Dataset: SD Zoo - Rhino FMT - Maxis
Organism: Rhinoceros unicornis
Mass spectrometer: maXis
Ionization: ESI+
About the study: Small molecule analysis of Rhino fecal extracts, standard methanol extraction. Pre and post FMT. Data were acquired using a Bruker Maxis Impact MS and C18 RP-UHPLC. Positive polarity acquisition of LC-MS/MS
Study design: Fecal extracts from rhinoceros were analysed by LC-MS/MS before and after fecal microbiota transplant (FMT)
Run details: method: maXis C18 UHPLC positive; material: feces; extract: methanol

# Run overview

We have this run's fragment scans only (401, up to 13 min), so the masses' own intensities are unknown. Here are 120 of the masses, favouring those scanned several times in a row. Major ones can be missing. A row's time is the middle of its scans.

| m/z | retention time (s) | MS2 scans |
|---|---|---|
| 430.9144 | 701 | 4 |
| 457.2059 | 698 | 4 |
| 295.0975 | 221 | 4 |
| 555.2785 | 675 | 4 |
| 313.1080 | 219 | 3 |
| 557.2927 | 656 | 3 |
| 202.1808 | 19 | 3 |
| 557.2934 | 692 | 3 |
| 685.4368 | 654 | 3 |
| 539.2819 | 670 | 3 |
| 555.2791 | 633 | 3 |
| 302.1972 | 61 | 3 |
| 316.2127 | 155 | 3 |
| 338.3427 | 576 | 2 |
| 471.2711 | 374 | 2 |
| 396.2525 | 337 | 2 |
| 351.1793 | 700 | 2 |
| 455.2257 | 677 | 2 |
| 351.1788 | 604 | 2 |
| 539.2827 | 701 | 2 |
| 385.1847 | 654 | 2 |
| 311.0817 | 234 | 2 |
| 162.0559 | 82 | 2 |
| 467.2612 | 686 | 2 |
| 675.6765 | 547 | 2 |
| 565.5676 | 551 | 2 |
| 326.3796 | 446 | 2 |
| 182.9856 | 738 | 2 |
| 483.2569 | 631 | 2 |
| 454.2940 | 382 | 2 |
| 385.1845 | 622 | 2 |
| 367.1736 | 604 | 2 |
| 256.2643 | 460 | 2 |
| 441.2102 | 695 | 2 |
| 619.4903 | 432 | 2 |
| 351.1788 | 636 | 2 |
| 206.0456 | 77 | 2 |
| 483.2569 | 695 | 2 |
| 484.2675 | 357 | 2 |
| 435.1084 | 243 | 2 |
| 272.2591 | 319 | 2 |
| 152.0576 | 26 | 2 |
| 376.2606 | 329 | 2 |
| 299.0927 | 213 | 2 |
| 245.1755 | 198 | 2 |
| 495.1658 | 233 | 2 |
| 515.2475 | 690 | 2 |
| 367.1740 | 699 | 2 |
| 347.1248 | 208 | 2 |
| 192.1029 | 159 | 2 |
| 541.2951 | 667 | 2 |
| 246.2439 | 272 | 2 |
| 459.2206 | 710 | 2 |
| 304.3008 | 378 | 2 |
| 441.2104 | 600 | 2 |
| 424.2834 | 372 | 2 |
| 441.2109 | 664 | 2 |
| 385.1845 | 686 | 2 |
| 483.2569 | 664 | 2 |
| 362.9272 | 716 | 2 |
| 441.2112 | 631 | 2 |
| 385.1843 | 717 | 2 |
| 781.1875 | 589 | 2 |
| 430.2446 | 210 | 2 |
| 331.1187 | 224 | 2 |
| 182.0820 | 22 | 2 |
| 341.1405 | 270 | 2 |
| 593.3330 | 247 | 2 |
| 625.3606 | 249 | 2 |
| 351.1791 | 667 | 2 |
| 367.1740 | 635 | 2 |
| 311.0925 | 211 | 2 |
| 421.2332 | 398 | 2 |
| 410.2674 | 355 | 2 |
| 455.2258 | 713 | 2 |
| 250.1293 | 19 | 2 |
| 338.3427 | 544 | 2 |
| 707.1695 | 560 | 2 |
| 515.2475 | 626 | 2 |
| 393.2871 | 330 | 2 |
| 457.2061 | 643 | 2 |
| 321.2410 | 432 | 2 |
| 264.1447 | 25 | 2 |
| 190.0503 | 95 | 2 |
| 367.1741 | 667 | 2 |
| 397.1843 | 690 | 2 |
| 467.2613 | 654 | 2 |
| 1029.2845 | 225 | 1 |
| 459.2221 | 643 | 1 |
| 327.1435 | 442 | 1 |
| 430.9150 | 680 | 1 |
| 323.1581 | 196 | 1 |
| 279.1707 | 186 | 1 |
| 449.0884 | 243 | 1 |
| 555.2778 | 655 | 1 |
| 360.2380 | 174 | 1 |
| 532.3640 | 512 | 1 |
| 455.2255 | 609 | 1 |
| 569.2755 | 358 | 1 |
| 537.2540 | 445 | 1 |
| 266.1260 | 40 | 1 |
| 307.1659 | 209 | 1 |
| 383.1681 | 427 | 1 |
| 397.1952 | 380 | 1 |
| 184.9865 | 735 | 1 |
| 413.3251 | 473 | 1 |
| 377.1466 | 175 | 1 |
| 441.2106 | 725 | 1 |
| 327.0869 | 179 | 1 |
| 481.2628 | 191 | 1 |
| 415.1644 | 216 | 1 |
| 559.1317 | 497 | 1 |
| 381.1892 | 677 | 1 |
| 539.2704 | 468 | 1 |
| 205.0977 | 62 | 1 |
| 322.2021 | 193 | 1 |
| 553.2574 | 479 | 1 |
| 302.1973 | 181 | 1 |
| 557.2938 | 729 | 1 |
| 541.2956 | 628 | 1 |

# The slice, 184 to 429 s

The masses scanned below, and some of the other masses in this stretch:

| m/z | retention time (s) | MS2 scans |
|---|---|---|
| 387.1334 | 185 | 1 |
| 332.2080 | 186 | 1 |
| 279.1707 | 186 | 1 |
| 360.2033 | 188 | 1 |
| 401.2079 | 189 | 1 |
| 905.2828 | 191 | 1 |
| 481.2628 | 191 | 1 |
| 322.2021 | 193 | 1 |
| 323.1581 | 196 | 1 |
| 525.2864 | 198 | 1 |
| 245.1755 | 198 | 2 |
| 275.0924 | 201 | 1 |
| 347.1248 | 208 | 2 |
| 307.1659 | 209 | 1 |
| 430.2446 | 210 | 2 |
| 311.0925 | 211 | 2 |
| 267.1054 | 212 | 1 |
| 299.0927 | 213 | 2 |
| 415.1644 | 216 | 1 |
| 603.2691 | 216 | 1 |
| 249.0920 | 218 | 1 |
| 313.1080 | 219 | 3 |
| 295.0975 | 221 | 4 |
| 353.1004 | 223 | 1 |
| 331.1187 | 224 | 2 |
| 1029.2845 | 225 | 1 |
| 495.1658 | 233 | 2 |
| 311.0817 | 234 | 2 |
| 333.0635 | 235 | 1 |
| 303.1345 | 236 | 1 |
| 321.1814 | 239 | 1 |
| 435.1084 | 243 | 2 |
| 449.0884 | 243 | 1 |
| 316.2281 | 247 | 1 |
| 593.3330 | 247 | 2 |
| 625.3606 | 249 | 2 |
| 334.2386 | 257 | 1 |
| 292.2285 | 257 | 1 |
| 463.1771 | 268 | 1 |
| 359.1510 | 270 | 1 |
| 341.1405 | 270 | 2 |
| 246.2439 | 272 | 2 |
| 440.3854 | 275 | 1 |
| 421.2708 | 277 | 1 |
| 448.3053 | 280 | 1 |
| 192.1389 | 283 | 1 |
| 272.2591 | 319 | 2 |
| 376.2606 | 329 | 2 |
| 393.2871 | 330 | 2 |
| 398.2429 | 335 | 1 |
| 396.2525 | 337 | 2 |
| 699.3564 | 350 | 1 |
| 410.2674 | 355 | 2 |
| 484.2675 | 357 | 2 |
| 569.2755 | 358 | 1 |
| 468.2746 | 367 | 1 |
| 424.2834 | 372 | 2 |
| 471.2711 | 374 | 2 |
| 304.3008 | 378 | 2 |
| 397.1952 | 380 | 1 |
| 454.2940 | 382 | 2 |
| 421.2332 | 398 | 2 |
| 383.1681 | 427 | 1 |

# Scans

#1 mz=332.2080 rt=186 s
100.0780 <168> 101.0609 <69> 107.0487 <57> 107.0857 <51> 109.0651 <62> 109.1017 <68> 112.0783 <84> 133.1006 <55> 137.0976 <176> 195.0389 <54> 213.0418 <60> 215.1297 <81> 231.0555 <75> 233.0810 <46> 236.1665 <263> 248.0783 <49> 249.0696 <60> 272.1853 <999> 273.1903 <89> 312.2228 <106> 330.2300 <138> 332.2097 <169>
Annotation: Likely formula C16H29NO6 ([M+H]+, ion C16H30NO6+). This scan alone may not settle the call.
Assigned peaks: 100.0780 C5H10NO+; 101.0609 C5H9O2+; 107.0487 C7H7O+; 107.0857 C8H11+; 109.0651 C7H9O+; 109.1017 C8H13+; 133.1006 C10H13+; 137.0976 C9H13O+; 215.1297 C11H19O4+; 236.1665 C14H22NO2+; 272.1853 C14H26NO4+ (loss of C2H4O2); 332.2097 precursor

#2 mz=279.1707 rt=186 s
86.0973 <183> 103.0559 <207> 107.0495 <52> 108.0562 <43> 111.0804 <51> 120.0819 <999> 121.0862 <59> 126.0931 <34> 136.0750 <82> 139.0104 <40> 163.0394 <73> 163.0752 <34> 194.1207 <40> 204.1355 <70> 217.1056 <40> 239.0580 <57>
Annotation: Likely H-Ile-Phe, CCC(C)C(N)C(=O)NC(Cc1ccccc1)C(=O)O or a close isomer (C15H22N2O3, [M+H]+). Likely class: Carboxylic acids and derivatives.
Assigned peaks: 86.0973 C5H12N+; 103.0559 C8H7+; 107.0495 C7H7O+; 111.0804 C7H11O+; 120.0819 C8H10N+; 136.0750 C8H10NO+; 163.0394 C9H7O3+; 194.1207 C11H16NO2+ (loss of C4H7NO)

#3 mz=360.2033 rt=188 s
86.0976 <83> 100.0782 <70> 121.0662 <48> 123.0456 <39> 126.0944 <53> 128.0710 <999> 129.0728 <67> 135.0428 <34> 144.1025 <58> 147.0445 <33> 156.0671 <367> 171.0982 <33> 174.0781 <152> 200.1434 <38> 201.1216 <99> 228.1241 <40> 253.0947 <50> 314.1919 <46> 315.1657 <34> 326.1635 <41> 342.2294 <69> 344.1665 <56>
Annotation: Likely formula C17H29NO7 ([M+H]+, ion C17H30NO7+).
Assigned peaks: 86.0976 C5H12N+; 100.0782 C5H10NO+; 121.0662 C8H9O+; 128.0710 C6H10NO2+; 144.1025 C7H14NO2+; 156.0671 C7H10NO3+; 174.0781 C7H12NO4+; 228.1241 C11H18NO4+; 326.1635 C16H24NO6+

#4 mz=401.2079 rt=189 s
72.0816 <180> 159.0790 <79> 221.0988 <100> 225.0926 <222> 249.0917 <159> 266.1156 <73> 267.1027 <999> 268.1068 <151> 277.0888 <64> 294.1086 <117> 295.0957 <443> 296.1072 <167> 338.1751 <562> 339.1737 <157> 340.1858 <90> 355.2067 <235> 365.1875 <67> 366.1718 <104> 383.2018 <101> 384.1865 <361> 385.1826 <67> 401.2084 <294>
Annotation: Ion formula probably C22H29N2O5+.
Assigned peaks: 72.0816 C4H10N+; 159.0790 C6H11N2O3+; 221.0988 C16H13O+; 225.0926 C15H13O2+; 267.1027 C17H15O3+; 338.1751 C21H24NO3+ (loss of CH5NO2); 339.1737 C20H23N2O3+ (loss of C2H6O2); 355.2067 C21H27N2O3+ (loss of CH2O2); 365.1875 C22H25N2O3+ (loss of 2 H2O); 366.1718 C22H24NO4+ (loss of H2O + NH3); 383.2018 C22H27N2O4+ (loss of H2O); 384.1865 C22H26NO5+ (loss of NH3); 401.2084 precursor

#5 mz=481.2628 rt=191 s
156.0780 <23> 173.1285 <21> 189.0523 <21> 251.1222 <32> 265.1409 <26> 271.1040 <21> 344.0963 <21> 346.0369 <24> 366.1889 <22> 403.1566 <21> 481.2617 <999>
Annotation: Ion formula probably C20H42NaO11+. This ion alone may not settle the call.

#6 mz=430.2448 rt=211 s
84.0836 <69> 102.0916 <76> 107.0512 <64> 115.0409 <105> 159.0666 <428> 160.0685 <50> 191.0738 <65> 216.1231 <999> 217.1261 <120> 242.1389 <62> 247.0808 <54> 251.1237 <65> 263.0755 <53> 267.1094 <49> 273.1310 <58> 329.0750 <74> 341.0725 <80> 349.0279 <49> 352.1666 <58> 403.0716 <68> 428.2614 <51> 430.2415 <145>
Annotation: [M+H]+ of C21H35NO8, probably COC(=O)CCC(=O)OCCN1C(C)(C)CC(OC(=O)CCC(=O)OC)CC1(C)C.
Assigned peaks: 102.0916 C5H12NO+; 107.0512 C7H7O+; 115.0409 C5H7O3+ (*C(=O)CCC(=O)OC); 159.0666 C7H11O4+ (*CCOC(=O)CCC(=O)OC); 216.1231 C10H18NO4+; 242.1389 C12H20NO4+; 247.0808 C10H15O7+; 263.0755 C10H15O8+; 267.1094 C10H19O8+; 430.2415 precursor
Structure candidates for C21H35NO8 [M+H]+, most likely first: COC(=O)CCC(=O)OCCN1C(C)(C)CC(OC(=O)CCC(=O)OC)CC1(C)C: 0.74; not listed: 0.26

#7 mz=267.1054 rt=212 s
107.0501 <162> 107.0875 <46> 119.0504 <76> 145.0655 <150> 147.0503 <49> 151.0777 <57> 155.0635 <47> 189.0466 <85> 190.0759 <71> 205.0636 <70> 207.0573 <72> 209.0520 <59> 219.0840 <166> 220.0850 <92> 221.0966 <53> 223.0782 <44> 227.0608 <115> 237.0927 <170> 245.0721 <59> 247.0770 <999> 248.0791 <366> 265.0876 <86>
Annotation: Reads as metal adduct ion.

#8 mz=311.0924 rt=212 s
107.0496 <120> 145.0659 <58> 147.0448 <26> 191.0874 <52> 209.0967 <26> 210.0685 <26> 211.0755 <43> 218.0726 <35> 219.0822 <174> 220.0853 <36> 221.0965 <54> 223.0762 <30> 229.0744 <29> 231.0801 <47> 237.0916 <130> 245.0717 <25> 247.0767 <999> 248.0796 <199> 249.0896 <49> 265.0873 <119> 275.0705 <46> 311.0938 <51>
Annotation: Likely formula C18H14O5 ([M+H]+, ion C18H15O5+).
Assigned peaks: 107.0496 C7H7O+; 145.0659 C10H9O+; 191.0874 C15H11+; 211.0755 C14H11O2+; 219.0822 C16H11O+ (loss of C2H4O4); 221.0965 C16H13O+ (loss of C2H2O4); 231.0801 C17H11O+ (loss of CH4O4); 237.0916 C16H13O2+ (loss of C2H2O3); 247.0767 C17H11O2+ (loss of CH2O2 + H2O); 249.0896 C17H13O2+ (loss of CH2O3); 265.0873 C17H13O3+ (loss of CH2O2); 275.0705 C18H11O3+ (loss of 2 H2O); 311.0938 precursor

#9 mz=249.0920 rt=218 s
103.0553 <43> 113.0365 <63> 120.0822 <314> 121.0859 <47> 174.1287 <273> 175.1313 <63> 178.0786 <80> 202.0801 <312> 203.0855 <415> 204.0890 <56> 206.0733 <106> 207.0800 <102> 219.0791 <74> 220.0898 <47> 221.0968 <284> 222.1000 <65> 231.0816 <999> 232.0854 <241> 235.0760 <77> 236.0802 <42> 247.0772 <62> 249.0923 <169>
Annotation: Neutral losses: H2O to 231.0816, CO to 221.0968, C2H2O to 207.0800, CH2O2 to 203.0855. Ranked ion formulas (unconfirmed): C9H17N2O4S+, score 0.14. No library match.

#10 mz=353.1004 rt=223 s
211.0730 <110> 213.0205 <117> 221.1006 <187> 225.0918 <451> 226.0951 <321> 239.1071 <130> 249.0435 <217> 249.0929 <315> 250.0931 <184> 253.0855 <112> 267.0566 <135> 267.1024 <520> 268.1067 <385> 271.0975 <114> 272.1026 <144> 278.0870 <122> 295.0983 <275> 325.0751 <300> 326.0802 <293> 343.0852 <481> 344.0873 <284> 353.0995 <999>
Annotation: Ion formula probably C18H18NaO6+. This scan alone may not settle the call.
Assigned peaks: 211.0730 C12H12NaO2+; 249.0435 C12H9O6+; 353.0995 precursor

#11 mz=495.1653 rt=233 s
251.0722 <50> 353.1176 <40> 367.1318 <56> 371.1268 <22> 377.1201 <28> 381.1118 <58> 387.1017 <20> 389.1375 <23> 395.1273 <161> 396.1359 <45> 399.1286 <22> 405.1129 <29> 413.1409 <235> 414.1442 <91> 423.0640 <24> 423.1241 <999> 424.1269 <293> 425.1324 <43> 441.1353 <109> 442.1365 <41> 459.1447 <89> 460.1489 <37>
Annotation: Ion formula probably C27H27O9+.
Assigned peaks: 251.0722 C16H11O3+; 353.1176 C24H17O3+; 367.1318 C25H19O3+; 381.1118 C25H17O4+; 395.1273 C26H19O4+; 413.1409 C26H21O5+; 423.1241 C27H19O5+; 441.1353 C27H21O6+ (loss of 3 H2O); 459.1447 C27H23O7+ (loss of 2 H2O)

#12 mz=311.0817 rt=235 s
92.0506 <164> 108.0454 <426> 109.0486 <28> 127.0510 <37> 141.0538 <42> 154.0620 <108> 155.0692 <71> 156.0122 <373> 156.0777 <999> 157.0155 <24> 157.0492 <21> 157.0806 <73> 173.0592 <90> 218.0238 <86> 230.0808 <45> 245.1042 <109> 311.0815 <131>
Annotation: [M+H]+ of C12H14N4O4S, probably Sulfadimethoxine, COc1cc(NS(=O)(=O)c2ccc(N)cc2)nc(OC)n1. Likely class: Benzene and substituted derivatives.
Assigned peaks: 92.0506 C6H6N+ (*c1ccc(N)cc1); 108.0454 C6H6NO+; 154.0620 C6H8N3O2+ (*Nc1cc(OC)nc(OC)n1); 156.0122 C6H6NO2S+ (*S(=O)(=O)c1ccc(N)cc1); 156.0777 C6H10N3O2+ (*Nc1cc(OC)nc(OC)n1); 218.0238 C6H8N3O4S+ (*S(=O)(=O)Nc1cc(OC)nc(OC)n1); 245.1042 C12H13N4O2+ (loss of H2O2S); 311.0815 precursor
Structure candidates for C12H14N4O4S [M+H]+, most likely first: Sulfadimethoxine, COc1cc(NS(=O)(=O)c2ccc(N)cc2)nc(OC)n1: 0.79; sulphamoprine, COc1cc(OC)nc(NS(=O)(=O)c2ccc(N)cc2)n1: 0.09; Sulfadoxine, COc1ncnc(NS(=O)(=O)c2ccc(N)cc2)c1OC: 0.05; not listed: 0.07

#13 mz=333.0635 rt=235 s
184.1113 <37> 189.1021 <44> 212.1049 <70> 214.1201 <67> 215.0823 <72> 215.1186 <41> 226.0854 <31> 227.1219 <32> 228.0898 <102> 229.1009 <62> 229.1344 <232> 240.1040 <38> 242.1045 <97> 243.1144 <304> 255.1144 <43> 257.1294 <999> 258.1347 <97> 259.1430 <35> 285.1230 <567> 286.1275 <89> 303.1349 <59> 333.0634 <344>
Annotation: Comes out with scan 12, and together they fit one molecule, C12H14N4O4S, as [M+H]+ there and [M+Na]+ here. So this ion is probably C12H14N4NaO4S+.

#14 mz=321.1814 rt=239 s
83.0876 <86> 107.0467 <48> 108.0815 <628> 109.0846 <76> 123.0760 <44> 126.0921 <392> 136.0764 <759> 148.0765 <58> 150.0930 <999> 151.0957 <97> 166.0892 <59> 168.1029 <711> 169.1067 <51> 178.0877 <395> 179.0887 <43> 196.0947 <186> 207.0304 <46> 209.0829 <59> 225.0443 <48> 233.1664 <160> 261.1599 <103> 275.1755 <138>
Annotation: Likely formula C17H24N2O4 ([M+H]+, ion C17H25N2O4+).
Assigned peaks: 83.0876 C6H11+; 107.0467 C2H7N2O3+; 108.0815 C7H10N+; 123.0760 C3H11N2O3+; 126.0921 C7H12NO+; 136.0764 C8H10NO+; 148.0765 C9H10NO+; 150.0930 C9H12NO+; 168.1029 C9H14NO2+; 178.0877 C10H12NO2+; 233.1664 C14H21N2O+ (loss of C3H4O3); 261.1599 C15H21N2O2+ (loss of C2H4O2); 275.1755 C16H23N2O2+ (loss of CH2O2)

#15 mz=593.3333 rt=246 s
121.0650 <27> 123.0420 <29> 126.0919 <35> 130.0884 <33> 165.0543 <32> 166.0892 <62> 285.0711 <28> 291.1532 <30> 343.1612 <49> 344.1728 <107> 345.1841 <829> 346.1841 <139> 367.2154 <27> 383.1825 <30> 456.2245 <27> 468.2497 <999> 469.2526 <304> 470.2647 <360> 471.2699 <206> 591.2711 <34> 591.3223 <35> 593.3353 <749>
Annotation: [M+H]+ of C33H44N4O6; best candidate, uncertain: Urobilinogen, CCC1=C(C)C(Cc2[nH]c(Cc3[nH]c(CC4NC(=O)C(C)=C4CC)c(C)c3CCC(=O)O)c(CCC(=O)O)c2C)NC1=O. Likely class: Tetrapyrroles and derivatives.
Assigned peaks: 346.1841 C23H24NO2+; 468.2497 C26H34N3O5+; 470.2647 C26H36N3O5+; 471.2699 C30H35N2O3+; 593.3353 precursor
Structure candidates for C33H44N4O6 [M+H]+, most likely first: Urobilinogen, CCC1=C(C)C(Cc2[nH]c(Cc3[nH]c(CC4NC(=O)C(C)=C4CC)c(C)c3CCC(=O)O)c(CCC(=O)O)c2C)NC1=O: 0.58; CCC=C(C)C(Cc1[nH]c(C=C2N=C(CC3NC(=O)C(C)=C3CC)C(C)=C2CCC(=O)O)c(CCC(=O)O)c1C)NC=O: 0.04; CCC1=C(C)C(Cc2[nH]c(Cc3[nH]c(CC4NC(=O)C(CC)=C4C)c(C)c3CCC(=O)O)c(CCC(=O)O)c2C)NC1=O: 0.04; not listed: 0.34

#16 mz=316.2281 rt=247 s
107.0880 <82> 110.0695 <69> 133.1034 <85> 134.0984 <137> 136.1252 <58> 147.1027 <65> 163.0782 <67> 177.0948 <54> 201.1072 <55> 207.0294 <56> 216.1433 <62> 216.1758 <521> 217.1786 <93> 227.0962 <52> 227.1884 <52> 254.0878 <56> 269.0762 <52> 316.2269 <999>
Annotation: Ranked ion formulas (unconfirmed): C20H30NO2+, score 0.64. Top candidate: [M+H]+ of C20H29NO2. Assuming C20H30NO2+: fragments: 216.1758 C15H22N+, 163.0782 C10H11O2+, 134.0984 C9H12N+, 133.1034 C10H13+, 107.0880 C8H11+. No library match.

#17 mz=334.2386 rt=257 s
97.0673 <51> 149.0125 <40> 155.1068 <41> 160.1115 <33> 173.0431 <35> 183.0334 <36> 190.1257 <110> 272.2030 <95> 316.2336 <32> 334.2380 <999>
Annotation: Ion formula probably C20H32NO3+.
Assigned peaks: 155.1068 C9H15O2+; 160.1115 C11H14N+; 190.1257 C12H16NO+; 272.2030 C18H26NO+ (loss of C2H6O2); 334.2380 precursor

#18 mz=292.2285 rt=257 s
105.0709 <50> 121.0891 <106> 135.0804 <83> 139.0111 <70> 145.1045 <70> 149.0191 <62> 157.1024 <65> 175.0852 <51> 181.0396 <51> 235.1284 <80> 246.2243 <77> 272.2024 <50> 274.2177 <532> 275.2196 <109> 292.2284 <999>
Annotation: Likely formula C18H29NO2 ([M+H]+, ion C18H30NO2+).
Assigned peaks: 105.0709 C8H9+; 135.0804 C9H11O+; 157.1024 C12H13+; 246.2243 C17H28N+ (loss of CH2O2); 274.2177 C18H28NO+ (loss of H2O); 292.2284 precursor

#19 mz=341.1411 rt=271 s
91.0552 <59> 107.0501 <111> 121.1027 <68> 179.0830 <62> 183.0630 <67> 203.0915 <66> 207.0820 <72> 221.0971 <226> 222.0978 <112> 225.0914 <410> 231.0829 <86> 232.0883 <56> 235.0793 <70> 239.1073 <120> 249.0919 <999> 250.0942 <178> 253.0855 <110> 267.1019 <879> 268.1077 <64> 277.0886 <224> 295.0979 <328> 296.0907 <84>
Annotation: Likely formula C20H20O5 ([M+H]+, ion C20H21O5+).
Assigned peaks: 91.0552 C7H7+; 107.0501 C7H7O+; 121.1027 C9H13+; 203.0915 C9H15O5+; 207.0820 C15H11O+; 221.0971 C16H13O+; 225.0914 C15H13O2+; 231.0829 C17H11O+; 235.0793 C16H11O2+; 239.1073 C16H15O2+; 249.0919 C17H13O2+ (loss of C3H8O3); 253.0855 C16H13O3+ (loss of C4H8O2); 267.1019 C17H15O3+ (loss of C3H6O2); 277.0886 C18H13O3+; 295.0979 C18H15O4+ (loss of C2H6O)

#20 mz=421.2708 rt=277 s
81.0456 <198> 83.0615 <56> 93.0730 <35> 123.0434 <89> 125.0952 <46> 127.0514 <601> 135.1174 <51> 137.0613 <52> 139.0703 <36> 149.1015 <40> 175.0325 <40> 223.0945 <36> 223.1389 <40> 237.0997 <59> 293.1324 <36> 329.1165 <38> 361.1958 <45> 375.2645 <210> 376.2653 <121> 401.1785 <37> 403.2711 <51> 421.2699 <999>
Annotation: Ion formula C23H37N2O5+; adduct and structure open. This scan alone may not settle the call.
Assigned peaks: 81.0456 C4H5N2+; 83.0615 C4H7N2+; 125.0952 C8H13O+; 127.0514 C5H7N2O2+; 135.1174 C10H15+; 139.0703 C3H11N2O4+; 375.2645 C22H35N2O3+ (loss of CH2O2); 421.2699 precursor

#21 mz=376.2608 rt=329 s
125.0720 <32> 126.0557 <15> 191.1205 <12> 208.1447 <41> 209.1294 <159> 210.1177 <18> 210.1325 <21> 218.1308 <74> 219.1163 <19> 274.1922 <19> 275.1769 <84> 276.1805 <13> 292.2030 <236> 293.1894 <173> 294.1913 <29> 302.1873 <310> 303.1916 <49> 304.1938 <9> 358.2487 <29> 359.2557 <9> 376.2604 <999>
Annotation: [M+H]+ of C21H33N3O3, probably CC(C)(C)C(=O)Nc1cc(NC(=O)C(C)(C)C)cc(NC(=O)C(C)(C)C)c1. Likely class: Benzene and substituted derivatives.
Assigned peaks: 125.0720 C6H9N2O+; 126.0557 C6H8NO2+; 191.1205 C11H15N2O+; 208.1447 C11H18N3O+; 209.1294 C11H17N2O2+; 218.1308 C12H16N3O+; 219.1163 C12H15N2O2+; 274.1922 C16H24N3O+; 275.1769 C16H23N2O2+ (*c1cc(NC(=O)C(C)(C)C)cc(NC(=O)C(C)(C)C)c1); 292.2030 C16H26N3O2+ (*Nc1cc(NC(=O)C(C)(C)C)cc(NC(=O)C(C)(C)C)c1); 302.1873 C17H24N3O2+ (loss of C4H10O); 358.2487 C21H32N3O2+ (loss of H2O); 376.2604 precursor
Structure candidates for C21H33N3O3 [M+H]+, most likely first: CC(C)(C)C(=O)Nc1cc(NC(=O)C(C)(C)C)cc(NC(=O)C(C)(C)C)c1: 0.71; not listed: 0.29

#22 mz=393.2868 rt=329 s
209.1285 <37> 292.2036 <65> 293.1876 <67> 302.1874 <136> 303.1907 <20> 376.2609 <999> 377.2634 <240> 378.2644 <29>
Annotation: Elutes with scan 21, and together they fit one molecule, C21H33N3O3, as [M+H]+ there and [M+NH4]+ here. [M+NH4]+ of C21H33N3O3; best candidate, uncertain: CC(C)(C)C(=O)Nc1cc(NC(=O)C(C)(C)C)cc(NC(=O)C(C)(C)C)c1. Likely class: Benzene and substituted derivatives.
Assigned peaks: 292.2036 C16H26N3O2+; 293.1876 C16H25N2O3+; 376.2609 C21H34N3O3+ (loss of NH3)
Structure candidates for C21H33N3O3 [M+NH4]+, most likely first: CC(C)(C)C(=O)Nc1cc(NC(=O)C(C)(C)C)cc(NC(=O)C(C)(C)C)c1: 0.67; N-[3,5-bis(2-methylbutanoylamino)phenyl]-2-methylbutanamide, CCC(C)C(=O)Nc1cc(NC(=O)C(C)CC)cc(NC(=O)C(C)CC)c1: 0.05; not listed: 0.28

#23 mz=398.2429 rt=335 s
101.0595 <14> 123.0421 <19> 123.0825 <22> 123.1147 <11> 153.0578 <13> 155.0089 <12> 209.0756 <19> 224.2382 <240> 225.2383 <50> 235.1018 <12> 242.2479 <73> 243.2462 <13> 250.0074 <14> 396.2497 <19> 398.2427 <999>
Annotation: [M+Na]+ of C21H33N3O3; best candidate, uncertain: CC(C)(C)C(=O)Nc1cc(NC(=O)C(C)(C)C)cc(NC(=O)C(C)(C)C)c1. Likely class: Benzene and substituted derivatives. This ion alone may not settle the call.
Assigned peaks: 101.0595 C5H9O2+; 123.0825 C8H11O+; 224.2382 C15H30N+; 398.2427 precursor

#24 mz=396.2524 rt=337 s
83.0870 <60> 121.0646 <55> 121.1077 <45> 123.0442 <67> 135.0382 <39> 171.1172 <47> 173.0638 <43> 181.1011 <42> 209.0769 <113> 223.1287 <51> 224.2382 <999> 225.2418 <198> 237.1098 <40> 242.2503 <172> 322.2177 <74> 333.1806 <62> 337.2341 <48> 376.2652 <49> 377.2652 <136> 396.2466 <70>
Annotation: Ion formula probably C18H39NO6P+.
Assigned peaks: 83.0870 C6H11+; 121.0646 C8H9O+; 171.1172 C13H15+; 224.2382 C15H30N+; 242.2503 C15H32NO+; 322.2177 C15H33NO4P+ (loss of C3H6O2); 333.1806 C16H30O5P+

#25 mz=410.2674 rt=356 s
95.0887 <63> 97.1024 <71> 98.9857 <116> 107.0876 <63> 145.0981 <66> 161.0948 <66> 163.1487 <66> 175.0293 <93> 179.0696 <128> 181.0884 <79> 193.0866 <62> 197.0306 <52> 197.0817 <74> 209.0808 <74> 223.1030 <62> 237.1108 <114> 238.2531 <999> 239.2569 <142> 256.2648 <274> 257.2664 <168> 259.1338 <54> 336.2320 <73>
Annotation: Likely formula C19H40NO6P ([M+H]+, ion C19H41NO6P+).
Assigned peaks: 97.1024 C7H13+; 98.9857 H4O4P+; 107.0876 C8H11+; 163.1487 C12H19+; 181.0884 C10H13O3+; 193.0866 C11H13O3+; 238.2531 C16H32N+; 256.2648 C16H34NO+; 259.1338 C9H24O6P+; 336.2320 C16H35NO4P+ (loss of C3H6O2)

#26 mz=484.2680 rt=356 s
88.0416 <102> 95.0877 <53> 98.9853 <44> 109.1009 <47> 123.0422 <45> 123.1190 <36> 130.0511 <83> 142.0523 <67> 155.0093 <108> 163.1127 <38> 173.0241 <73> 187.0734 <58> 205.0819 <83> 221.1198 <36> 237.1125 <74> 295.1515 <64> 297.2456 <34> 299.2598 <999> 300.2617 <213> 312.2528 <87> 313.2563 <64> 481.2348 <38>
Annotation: Tentatively the lipid LPS 15:0 (C21H42NO9P, [M+H]+).
Assigned peaks: 88.0416 C3H6NO2+; 95.0877 C7H11+; 98.9853 H4O4P+; 109.1009 C8H13+; 130.0511 C5H8NO3+; 142.0523 C6H8NO3+; 187.0734 C5H16O5P+; 299.2598 C18H35O3+; 312.2528 C18H34NO3+

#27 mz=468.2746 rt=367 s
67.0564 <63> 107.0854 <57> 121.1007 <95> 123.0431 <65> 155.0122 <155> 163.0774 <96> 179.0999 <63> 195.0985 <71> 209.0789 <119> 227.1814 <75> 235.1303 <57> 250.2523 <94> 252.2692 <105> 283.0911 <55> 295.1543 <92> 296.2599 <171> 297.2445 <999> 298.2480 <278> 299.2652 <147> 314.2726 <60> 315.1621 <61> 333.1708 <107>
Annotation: Tentatively the lipid LPS O-15:1 (C21H42NO8P, [M+H]+). This scan alone may not settle the call.
Assigned peaks: 67.0564 C5H7+; 107.0854 C8H11+; 121.1007 C9H13+; 163.0774 C10H11O2+; 227.1814 C17H23+; 250.2523 C17H32N+; 252.2692 C17H34N+; 296.2599 C18H34NO2+; 297.2445 C18H33O3+; 314.2726 C18H36NO3+; 315.1621 C12H28O7P+; 333.1708 C12H30O8P+

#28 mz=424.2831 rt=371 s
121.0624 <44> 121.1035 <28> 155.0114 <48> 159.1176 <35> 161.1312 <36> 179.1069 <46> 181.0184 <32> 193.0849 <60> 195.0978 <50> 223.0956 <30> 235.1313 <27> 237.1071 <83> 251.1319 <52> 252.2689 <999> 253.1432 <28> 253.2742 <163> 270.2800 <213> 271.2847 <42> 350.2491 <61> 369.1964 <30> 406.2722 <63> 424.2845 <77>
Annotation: Likely formula C20H42NO6P ([M+H]+, ion C20H43NO6P+). Likely class: Glycerophospholipids.
Assigned peaks: 155.0114 C3H8O5P+; 179.1069 C11H15O2+; 193.0849 C11H13O3+; 252.2689 C17H34N+; 270.2800 C17H36NO+; 350.2491 C17H37NO4P+ (loss of C3H6O2); 406.2722 C20H41NO5P+ (loss of H2O); 424.2845 precursor

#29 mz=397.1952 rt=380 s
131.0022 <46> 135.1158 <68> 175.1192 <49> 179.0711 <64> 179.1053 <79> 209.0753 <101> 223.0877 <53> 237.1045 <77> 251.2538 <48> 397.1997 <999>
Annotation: Ion formula probably C22H30NaO5+. This scan alone may not settle the call.

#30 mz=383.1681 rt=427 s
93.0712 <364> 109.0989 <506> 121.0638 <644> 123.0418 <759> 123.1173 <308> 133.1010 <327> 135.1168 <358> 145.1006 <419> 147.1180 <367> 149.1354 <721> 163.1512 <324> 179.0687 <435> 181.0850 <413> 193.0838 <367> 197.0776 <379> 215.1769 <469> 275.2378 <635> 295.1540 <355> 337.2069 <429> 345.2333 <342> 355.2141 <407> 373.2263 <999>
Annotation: By mass alone: 93.0712 C7H9+. Formula: undetermined. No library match.

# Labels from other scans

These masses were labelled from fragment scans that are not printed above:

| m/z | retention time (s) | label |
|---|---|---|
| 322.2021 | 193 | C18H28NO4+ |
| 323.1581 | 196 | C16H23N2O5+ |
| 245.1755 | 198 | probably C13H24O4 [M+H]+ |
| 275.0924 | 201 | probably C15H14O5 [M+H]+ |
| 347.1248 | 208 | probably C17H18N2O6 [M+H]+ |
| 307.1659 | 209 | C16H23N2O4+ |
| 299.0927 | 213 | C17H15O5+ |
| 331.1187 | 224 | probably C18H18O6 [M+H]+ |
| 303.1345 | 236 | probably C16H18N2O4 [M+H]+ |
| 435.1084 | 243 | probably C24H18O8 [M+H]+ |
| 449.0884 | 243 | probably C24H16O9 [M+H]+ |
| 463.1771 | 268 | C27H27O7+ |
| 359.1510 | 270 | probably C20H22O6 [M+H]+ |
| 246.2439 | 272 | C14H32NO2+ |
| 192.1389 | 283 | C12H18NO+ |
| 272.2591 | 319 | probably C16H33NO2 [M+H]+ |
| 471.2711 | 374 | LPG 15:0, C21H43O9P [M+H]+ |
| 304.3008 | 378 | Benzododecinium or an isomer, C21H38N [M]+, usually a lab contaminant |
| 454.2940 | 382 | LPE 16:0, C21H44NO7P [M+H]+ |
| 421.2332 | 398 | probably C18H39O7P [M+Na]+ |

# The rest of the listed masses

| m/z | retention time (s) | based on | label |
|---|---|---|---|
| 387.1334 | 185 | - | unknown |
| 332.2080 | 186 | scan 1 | probably C16H29NO6 [M+H]+ |
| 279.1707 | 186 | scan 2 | likely H-Ile-Phe or an isomer, C15H22N2O3 [M+H]+ |
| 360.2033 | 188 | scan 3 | probably C17H29NO7 [M+H]+ |
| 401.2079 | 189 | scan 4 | tentatively C22H29N2O5+ |
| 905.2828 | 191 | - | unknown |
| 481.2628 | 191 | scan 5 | tentatively C20H42NaO11+ |
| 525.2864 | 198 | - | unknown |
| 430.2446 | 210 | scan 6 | likely COC(=O)CCC(=O)OCCN1C(C)(C)CC(OC(=O)CCC(=O)OC)CC1(C)C, C21H35NO8 [M+H]+, usually a lab contaminant |
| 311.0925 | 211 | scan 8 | probably C18H14O5 [M+H]+ |
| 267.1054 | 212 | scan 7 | probably a metal adduct ion |
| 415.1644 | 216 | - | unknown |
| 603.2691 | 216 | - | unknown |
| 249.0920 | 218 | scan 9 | unknown |
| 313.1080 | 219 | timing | probably [M+H-H2O]+ of the molecule that gives 331.1187 (C18H18O6) |
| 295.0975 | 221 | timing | probably [M+H-2H2O]+ of the molecule that gives 331.1187 (C18H18O6) |
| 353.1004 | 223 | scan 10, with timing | probably [M+Na]+ of the molecule that gives 331.1187 (C18H18O6) |
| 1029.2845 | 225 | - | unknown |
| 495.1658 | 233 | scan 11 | tentatively C27H27O9+ |
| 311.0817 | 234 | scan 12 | likely Sulfadimethoxine, C12H14N4O4S [M+H]+, often an added standard |
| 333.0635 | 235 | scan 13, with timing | probably [M+Na]+ of the molecule that gives 311.0817 (likely Sulfadimethoxine), often an added standard |
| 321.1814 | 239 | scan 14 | probably C17H24N2O4 [M+H]+ |
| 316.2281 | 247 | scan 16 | unknown |
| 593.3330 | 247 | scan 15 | tentatively Urobilinogen, C33H44N4O6 [M+H]+ |
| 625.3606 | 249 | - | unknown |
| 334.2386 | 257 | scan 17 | tentatively C20H32NO3+ |
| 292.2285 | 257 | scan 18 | probably C18H29NO2 [M+H]+ |
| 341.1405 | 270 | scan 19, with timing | probably [M+H-H2O]+ of the molecule that gives 359.1510 (C20H22O6) |
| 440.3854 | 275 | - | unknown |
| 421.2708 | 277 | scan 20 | probably C23H37N2O5+ |
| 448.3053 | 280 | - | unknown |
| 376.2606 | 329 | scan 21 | likely CC(C)(C)C(=O)Nc1cc(NC(=O)C(C)(C)C)cc(NC(=O)C(C)(C)C)c1, C21H33N3O3 [M+H]+, usually a lab contaminant |
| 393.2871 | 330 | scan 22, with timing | probably [M+NH4]+ of the molecule that gives 376.2606 (C21H33N3O3), usually a lab contaminant |
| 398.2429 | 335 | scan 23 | tentatively CC(C)(C)C(=O)Nc1cc(NC(=O)C(C)(C)C)cc(NC(=O)C(C)(C)C)c1, C21H33N3O3 [M+Na]+, usually a lab contaminant |
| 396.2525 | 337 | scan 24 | tentatively C18H39NO6P+ |
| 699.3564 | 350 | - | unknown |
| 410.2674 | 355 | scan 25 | probably C19H40NO6P [M+H]+ |
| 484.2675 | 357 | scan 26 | tentatively LPS 15:0, C21H42NO9P [M+H]+ |
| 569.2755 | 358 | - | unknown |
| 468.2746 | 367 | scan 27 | tentatively LPS O-15:1, C21H42NO8P [M+H]+ |
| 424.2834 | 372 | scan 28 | probably C20H42NO6P [M+H]+ |
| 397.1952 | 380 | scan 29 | tentatively C22H30NaO5+ |
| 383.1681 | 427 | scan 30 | unknown |

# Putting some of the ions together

- At 224 s, 4 masses probably come from one molecule, C18H18O6: 331.1187 [M+H]+, 353.1004 [M+Na]+, 313.1080 [M+H-H2O]+ and 295.0975 [M+H-2H2O]+.
- At 234 s, 2 masses probably come from one molecule, likely Sulfadimethoxine (C12H14N4O4S), often an added standard: 311.0817 [M+H]+ and 333.0635 [M+Na]+.
- At 270 s, 2 masses probably come from one molecule, C20H22O6: 359.1510 [M+H]+ and 341.1405 [M+H-H2O]+.
- At 329 s, 2 masses probably come from one molecule, likely CC(C)(C)C(=O)Nc1cc(NC(=O)C(C)(C)C)cc(NC(=O)C(C)(C)C)c1 (C21H33N3O3), usually a lab contaminant: 376.2606 [M+H]+ and 393.2871 [M+NH4]+.